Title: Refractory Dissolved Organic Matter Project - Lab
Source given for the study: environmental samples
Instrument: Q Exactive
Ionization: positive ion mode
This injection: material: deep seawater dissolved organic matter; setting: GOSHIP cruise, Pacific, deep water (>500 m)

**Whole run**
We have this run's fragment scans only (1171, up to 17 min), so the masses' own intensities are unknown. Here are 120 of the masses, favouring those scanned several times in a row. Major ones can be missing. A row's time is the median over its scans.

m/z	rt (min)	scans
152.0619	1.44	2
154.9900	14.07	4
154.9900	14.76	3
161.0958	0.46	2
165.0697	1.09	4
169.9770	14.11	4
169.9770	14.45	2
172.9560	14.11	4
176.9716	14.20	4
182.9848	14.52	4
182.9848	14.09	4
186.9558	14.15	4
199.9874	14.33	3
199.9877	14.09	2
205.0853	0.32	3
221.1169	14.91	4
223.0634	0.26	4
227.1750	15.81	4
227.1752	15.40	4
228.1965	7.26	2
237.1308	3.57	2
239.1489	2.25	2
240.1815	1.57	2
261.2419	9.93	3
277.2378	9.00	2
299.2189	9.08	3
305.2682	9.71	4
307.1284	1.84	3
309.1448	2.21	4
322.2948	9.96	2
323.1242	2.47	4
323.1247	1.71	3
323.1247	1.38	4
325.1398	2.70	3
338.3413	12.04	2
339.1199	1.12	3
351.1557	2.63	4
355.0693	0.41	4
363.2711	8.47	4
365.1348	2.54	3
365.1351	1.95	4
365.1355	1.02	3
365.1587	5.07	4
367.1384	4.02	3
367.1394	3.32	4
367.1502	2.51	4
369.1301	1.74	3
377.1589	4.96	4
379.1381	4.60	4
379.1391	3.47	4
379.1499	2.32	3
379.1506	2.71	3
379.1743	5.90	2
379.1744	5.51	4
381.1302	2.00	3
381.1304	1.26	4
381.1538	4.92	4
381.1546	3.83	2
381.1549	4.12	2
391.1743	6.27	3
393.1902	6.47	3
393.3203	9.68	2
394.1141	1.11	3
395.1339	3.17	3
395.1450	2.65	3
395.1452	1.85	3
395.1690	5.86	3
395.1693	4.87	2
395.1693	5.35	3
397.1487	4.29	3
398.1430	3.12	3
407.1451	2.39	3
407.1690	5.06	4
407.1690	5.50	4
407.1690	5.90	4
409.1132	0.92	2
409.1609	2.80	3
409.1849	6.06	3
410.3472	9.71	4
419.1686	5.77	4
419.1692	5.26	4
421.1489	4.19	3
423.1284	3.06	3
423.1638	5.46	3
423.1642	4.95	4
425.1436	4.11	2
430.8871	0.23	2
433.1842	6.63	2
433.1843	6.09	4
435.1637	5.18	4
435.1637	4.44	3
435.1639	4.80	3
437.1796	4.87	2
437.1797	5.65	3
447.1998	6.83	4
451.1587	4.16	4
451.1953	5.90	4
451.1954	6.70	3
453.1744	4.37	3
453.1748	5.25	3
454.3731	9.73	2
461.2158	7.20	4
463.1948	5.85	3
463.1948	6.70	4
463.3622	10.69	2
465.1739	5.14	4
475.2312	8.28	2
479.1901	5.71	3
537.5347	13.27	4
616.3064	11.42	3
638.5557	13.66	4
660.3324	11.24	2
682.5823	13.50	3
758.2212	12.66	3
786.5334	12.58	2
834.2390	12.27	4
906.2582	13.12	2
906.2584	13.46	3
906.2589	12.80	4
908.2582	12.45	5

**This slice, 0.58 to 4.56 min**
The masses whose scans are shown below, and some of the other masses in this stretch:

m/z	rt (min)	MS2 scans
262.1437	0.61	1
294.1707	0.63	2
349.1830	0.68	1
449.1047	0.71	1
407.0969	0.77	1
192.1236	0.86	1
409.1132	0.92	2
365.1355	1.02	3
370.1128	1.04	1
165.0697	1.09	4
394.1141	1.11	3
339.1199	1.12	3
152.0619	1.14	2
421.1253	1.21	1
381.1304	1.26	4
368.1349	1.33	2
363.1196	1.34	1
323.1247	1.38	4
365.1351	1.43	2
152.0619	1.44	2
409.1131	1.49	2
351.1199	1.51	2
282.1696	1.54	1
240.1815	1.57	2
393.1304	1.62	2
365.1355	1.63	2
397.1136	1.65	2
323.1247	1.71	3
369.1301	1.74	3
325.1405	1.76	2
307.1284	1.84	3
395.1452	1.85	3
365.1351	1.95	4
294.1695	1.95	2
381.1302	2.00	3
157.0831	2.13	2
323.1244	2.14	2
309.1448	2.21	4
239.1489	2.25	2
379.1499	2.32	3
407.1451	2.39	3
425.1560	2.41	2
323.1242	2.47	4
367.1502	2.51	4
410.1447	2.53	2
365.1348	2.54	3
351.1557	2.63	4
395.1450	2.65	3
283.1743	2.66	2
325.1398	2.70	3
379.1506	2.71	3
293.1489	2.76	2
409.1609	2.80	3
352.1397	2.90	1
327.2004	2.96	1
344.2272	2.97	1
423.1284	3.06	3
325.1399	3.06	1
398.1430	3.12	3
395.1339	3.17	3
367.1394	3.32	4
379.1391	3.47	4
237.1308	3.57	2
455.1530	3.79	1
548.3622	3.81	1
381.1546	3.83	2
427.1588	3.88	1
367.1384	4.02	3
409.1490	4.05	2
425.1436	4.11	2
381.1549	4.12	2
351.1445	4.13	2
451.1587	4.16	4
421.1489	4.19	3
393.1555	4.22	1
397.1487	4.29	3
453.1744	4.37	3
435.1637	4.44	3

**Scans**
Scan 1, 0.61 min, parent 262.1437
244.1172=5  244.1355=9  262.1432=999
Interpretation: Best ion formula, uncertain: C15H20NO3+. This scan alone may not settle the call.

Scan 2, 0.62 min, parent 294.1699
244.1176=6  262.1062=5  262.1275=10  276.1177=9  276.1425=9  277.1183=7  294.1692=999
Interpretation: Best ion formula, uncertain: C16H24NO4+. This ion alone may not settle the call.

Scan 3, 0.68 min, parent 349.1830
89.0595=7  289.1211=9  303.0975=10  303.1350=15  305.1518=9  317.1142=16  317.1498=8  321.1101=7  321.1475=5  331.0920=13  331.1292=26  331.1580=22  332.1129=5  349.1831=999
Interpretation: Low-mass fragments fit 89.0595 C4H9O2+. No formula scored well. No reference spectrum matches.

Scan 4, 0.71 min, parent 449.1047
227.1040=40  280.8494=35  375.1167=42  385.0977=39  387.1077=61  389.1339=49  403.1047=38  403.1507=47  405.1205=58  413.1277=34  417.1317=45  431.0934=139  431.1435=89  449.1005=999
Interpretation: Neutral losses: H2O to 431.0934, HCl to 413.1277. No formula scored well. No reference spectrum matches.

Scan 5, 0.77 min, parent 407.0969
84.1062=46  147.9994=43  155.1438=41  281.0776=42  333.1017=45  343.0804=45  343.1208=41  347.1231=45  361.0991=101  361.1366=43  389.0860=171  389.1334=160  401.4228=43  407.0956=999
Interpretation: Neutral losses: H2O to 389.0860, CH2O2 + H2O to 343.0804. No formula scored well. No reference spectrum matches.

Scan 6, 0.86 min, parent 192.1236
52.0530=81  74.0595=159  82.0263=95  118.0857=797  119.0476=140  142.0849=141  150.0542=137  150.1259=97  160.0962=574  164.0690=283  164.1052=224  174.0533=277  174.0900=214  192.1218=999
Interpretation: Likely formula C8H17NO4 ([M+H]+, ion C8H18NO4+). This scan alone may not settle the call.
Peaks: 74.0595: C3H8NO+; 118.0857: C5H12NO2+; 142.0849: C7H12NO2+; 160.0962: C7H14NO3+; 192.1218: C8H18NO4+ (precursor)

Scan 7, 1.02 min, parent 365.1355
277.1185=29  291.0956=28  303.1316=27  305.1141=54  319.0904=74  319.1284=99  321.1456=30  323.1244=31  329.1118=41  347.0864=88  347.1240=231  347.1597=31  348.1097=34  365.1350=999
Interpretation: Neutral losses: H2O to 347.1240, C2H2O to 323.1244, CH2O2 to 319.1284, C2H4O2 to 305.1141. No formula scored well. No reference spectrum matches.

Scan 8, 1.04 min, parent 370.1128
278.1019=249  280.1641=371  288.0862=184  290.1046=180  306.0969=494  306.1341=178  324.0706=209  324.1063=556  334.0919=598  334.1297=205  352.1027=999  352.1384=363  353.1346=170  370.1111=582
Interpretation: Best ion formula, uncertain: C16H20NO9+.
Peaks: 278.1019: C14H16NO5+; 288.0862: C15H14NO5+; 306.0969: C15H16NO6+; 324.0706: C14H14NO8+; 324.1063: C15H18NO7+; 334.0919: C16H16NO7+; 352.1027: C16H18NO8+; 370.1111: C16H20NO9+ (precursor)

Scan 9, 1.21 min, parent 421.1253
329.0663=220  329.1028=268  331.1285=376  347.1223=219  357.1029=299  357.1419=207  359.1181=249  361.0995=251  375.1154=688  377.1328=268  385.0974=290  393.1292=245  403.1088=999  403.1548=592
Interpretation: Best ion formula, uncertain: C22H22NaO7+.

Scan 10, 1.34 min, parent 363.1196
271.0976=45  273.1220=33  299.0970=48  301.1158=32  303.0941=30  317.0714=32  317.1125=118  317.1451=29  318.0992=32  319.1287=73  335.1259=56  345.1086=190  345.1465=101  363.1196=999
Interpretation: Best ion formula, uncertain: C20H20NaO5+.

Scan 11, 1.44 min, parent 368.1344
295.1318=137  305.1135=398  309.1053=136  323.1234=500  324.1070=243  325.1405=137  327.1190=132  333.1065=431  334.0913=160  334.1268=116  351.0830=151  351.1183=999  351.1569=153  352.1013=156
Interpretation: Likely metal adduct ion.

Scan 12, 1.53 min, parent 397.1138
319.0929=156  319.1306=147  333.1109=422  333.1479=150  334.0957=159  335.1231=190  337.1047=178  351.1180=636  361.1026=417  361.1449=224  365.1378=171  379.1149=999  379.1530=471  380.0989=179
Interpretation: No formula scored well. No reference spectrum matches.

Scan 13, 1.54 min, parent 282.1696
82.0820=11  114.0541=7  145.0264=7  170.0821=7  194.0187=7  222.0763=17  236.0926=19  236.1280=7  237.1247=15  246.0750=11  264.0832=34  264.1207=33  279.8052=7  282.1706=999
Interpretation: Best ion formula, uncertain: C15H24NO4+. This ion alone may not settle the call.

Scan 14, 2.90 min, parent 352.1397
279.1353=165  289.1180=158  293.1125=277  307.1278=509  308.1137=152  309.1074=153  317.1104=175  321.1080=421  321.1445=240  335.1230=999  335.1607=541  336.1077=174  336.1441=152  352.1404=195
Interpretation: Likely metal adduct ion.

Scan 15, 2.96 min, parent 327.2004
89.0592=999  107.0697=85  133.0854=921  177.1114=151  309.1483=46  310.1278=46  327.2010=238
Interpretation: Ion formula C14H31O8+; adduct and structure open.
Peaks: 89.0592: C4H9O2+; 107.0697: C4H11O3+; 133.0854: C6H13O3+; 177.1114: C8H17O4+; 327.2010: C14H31O8+ (precursor)

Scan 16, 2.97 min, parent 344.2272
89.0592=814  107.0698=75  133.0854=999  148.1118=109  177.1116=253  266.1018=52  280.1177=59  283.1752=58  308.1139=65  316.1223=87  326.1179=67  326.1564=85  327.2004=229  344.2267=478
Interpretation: [M+NH4]+ of C14H30O8: heptaethylene glycol, OCCOCCOCCOCCOCCOCCOCCO. Class: Organooxygen compounds.
Candidates for C14H30O8 [M+NH4]+, with the chance of each: 91% heptaethylene glycol, OCCOCCOCCOCCOCCOCCOCCO; 9% none of these
Peaks: 89.0592: C4H9O2+ (*CCOCCO); 107.0698: C4H11O3+ (*OCCOCCO); 133.0854: C6H13O3+ (*CCOCCOCCO); 177.1116: C8H17O4+ (*CCOCCOCCOCCO); 283.1752: C12H27O7+ (*OCCOCCOCCOCCOCCOCCO); 327.2004: C14H31O8+; 344.2267: C14H34NO8+ (precursor)

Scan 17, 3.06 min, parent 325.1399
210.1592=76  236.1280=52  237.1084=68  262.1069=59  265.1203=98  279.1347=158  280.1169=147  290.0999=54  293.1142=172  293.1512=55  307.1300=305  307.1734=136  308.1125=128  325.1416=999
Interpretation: Neutral losses: H2O to 307.1300, CH4O to 293.1142, CH3NO to 280.1169, CH2O2 to 279.1347. No formula scored well. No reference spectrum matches.

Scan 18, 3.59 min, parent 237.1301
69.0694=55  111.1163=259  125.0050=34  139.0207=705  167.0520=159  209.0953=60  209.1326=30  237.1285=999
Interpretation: Ion formula C14H21OS+; adduct and structure open.
Peaks: 69.0694: C5H9+; 111.1163: C8H15+; 125.0050: C6H5OS+; 139.0207: C7H7OS+; 167.0520: C9H11OS+; 237.1285: C14H21OS+ (precursor)

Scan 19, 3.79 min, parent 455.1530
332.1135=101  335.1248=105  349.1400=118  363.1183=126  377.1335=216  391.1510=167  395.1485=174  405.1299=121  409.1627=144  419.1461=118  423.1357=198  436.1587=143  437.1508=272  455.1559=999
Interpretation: No formula scored well. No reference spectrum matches.

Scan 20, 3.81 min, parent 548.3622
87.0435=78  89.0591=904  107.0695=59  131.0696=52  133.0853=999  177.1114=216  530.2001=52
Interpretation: Likely formula C24H50O12 ([M+NH4]+, ion C24H54NO12+). Class: Organooxygen compounds.
Candidates for C24H50O12 [M+NH4]+, with the chance of each: 13% CCOCCOCCOCCOCCOCCOCCOCCOCCOCCOCCOCCO (in silico); 87% none of these
Peaks: 87.0435: C4H7O2+; 89.0591: C4H9O2+; 107.0695: C4H11O3+; 131.0696: C6H11O3+; 133.0853: C6H13O3+; 177.1114: C8H17O4+

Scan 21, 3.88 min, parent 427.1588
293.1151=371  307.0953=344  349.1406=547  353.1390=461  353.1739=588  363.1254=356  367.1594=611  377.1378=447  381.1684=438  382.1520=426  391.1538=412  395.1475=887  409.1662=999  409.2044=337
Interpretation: Best ion formula, uncertain: C20H27O10+. This ion alone may not settle the call.

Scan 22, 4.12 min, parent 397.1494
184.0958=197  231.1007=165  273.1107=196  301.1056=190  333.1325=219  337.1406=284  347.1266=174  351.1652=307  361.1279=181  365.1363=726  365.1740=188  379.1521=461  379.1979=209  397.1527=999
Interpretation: Neutral losses: 2 H2O to 361.1279, CH2O2 + H2O to 333.1325. No formula scored well. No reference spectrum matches.

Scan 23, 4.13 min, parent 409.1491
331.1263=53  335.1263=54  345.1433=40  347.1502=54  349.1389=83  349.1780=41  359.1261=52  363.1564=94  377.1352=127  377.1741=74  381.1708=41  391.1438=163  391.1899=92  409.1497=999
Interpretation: Ion formula C20H25O9+; adduct and structure open. This scan alone may not settle the call.

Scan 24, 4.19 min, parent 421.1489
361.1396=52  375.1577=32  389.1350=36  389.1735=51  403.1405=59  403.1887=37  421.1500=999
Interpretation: Best ion formula, uncertain: C21H25O9+. This scan alone may not settle the call.

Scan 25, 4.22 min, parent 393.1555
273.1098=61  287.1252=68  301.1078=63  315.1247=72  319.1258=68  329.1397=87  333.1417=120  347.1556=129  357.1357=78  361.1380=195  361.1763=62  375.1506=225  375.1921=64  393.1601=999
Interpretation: Neutral losses: CH2O2 + H2O to 329.1397. No formula scored well. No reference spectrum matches.

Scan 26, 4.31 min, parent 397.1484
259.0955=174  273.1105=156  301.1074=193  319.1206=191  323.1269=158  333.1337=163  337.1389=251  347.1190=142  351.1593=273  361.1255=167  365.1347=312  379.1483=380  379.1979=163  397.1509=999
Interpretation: Neutral losses: 2 H2O to 361.1255. No formula scored well. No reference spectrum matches.

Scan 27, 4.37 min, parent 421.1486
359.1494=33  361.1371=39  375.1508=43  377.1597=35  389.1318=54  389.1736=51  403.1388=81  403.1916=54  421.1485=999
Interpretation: Ion formula C21H25O9+; adduct and structure open. This scan alone may not settle the call.

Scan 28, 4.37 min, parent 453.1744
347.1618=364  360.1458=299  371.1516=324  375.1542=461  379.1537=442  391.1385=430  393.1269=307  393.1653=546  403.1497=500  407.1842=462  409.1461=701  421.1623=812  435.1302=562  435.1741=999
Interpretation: No formula scored well. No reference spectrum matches.

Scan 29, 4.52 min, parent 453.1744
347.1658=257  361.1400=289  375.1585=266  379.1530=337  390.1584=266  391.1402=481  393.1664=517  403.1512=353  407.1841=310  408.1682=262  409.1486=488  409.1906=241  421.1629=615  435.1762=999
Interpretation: No formula scored well. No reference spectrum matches.

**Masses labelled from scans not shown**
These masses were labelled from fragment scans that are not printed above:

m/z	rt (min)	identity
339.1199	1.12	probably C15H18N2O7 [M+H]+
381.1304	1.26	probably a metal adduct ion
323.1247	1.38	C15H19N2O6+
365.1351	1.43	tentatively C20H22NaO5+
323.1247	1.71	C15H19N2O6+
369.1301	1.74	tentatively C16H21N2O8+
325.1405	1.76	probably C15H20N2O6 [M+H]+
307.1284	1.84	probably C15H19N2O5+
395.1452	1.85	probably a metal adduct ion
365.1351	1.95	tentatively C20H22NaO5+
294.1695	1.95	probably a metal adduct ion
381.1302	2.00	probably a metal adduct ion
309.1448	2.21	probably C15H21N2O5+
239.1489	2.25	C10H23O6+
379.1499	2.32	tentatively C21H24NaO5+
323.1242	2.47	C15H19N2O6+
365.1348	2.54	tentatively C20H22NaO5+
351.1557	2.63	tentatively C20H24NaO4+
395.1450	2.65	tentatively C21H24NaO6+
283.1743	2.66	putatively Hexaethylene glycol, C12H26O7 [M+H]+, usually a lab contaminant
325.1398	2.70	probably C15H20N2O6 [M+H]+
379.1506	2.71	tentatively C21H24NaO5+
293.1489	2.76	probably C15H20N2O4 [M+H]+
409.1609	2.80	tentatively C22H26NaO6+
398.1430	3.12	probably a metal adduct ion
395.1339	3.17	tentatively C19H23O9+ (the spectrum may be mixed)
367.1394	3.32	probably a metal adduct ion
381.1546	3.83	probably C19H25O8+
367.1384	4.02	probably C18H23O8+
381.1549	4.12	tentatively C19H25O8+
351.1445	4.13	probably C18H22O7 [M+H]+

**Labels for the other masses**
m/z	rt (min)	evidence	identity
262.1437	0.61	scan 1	tentatively C15H20NO3+
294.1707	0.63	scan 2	tentatively C16H24NO4+
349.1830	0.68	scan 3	unlabelled
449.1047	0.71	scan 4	unlabelled
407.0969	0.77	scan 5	unlabelled
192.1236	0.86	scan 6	probably C8H17NO4 [M+H]+
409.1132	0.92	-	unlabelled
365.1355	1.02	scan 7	unlabelled
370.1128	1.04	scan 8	tentatively C16H20NO9+
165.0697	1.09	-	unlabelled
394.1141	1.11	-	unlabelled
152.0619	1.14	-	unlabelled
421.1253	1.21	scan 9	tentatively C22H22NaO7+
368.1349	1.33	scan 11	probably a metal adduct ion
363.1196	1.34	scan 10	tentatively C20H20NaO5+
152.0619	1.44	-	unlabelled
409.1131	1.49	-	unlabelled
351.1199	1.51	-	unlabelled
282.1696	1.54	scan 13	tentatively C15H24NO4+
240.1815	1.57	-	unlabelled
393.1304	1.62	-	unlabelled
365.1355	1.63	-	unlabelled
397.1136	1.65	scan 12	unlabelled
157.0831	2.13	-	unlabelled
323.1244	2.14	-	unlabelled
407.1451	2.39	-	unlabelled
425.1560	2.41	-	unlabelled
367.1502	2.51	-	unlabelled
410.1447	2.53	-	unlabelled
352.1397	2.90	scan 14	probably a metal adduct ion
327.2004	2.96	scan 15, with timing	probably [M+H]+ of the molecule that gives 344.2272 (heptaethylene glycol), usually a lab contaminant
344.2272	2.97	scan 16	heptaethylene glycol, C14H30O8 [M+NH4]+, usually a lab contaminant
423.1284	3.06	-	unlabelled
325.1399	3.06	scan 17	unlabelled
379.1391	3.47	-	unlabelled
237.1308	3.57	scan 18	C14H21OS+
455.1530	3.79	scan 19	unlabelled
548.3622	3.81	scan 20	probably C24H50O12 [M+NH4]+
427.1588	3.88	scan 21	tentatively C20H27O10+
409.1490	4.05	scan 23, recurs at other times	probably C20H25O9+ (perhaps background, or a peak's tail)
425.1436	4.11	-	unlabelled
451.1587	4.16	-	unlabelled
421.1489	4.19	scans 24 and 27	tentatively C21H25O9+
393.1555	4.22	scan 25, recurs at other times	unlabelled (perhaps background, or a peak's tail)
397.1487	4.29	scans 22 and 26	unlabelled
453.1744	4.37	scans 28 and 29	unlabelled
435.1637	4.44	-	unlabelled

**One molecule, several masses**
- At 2.97 min, 2 masses probably come from one molecule, heptaethylene glycol (C14H30O8), usually a lab contaminant: 344.2272 [M+NH4]+ and 327.2004 [M+H]+.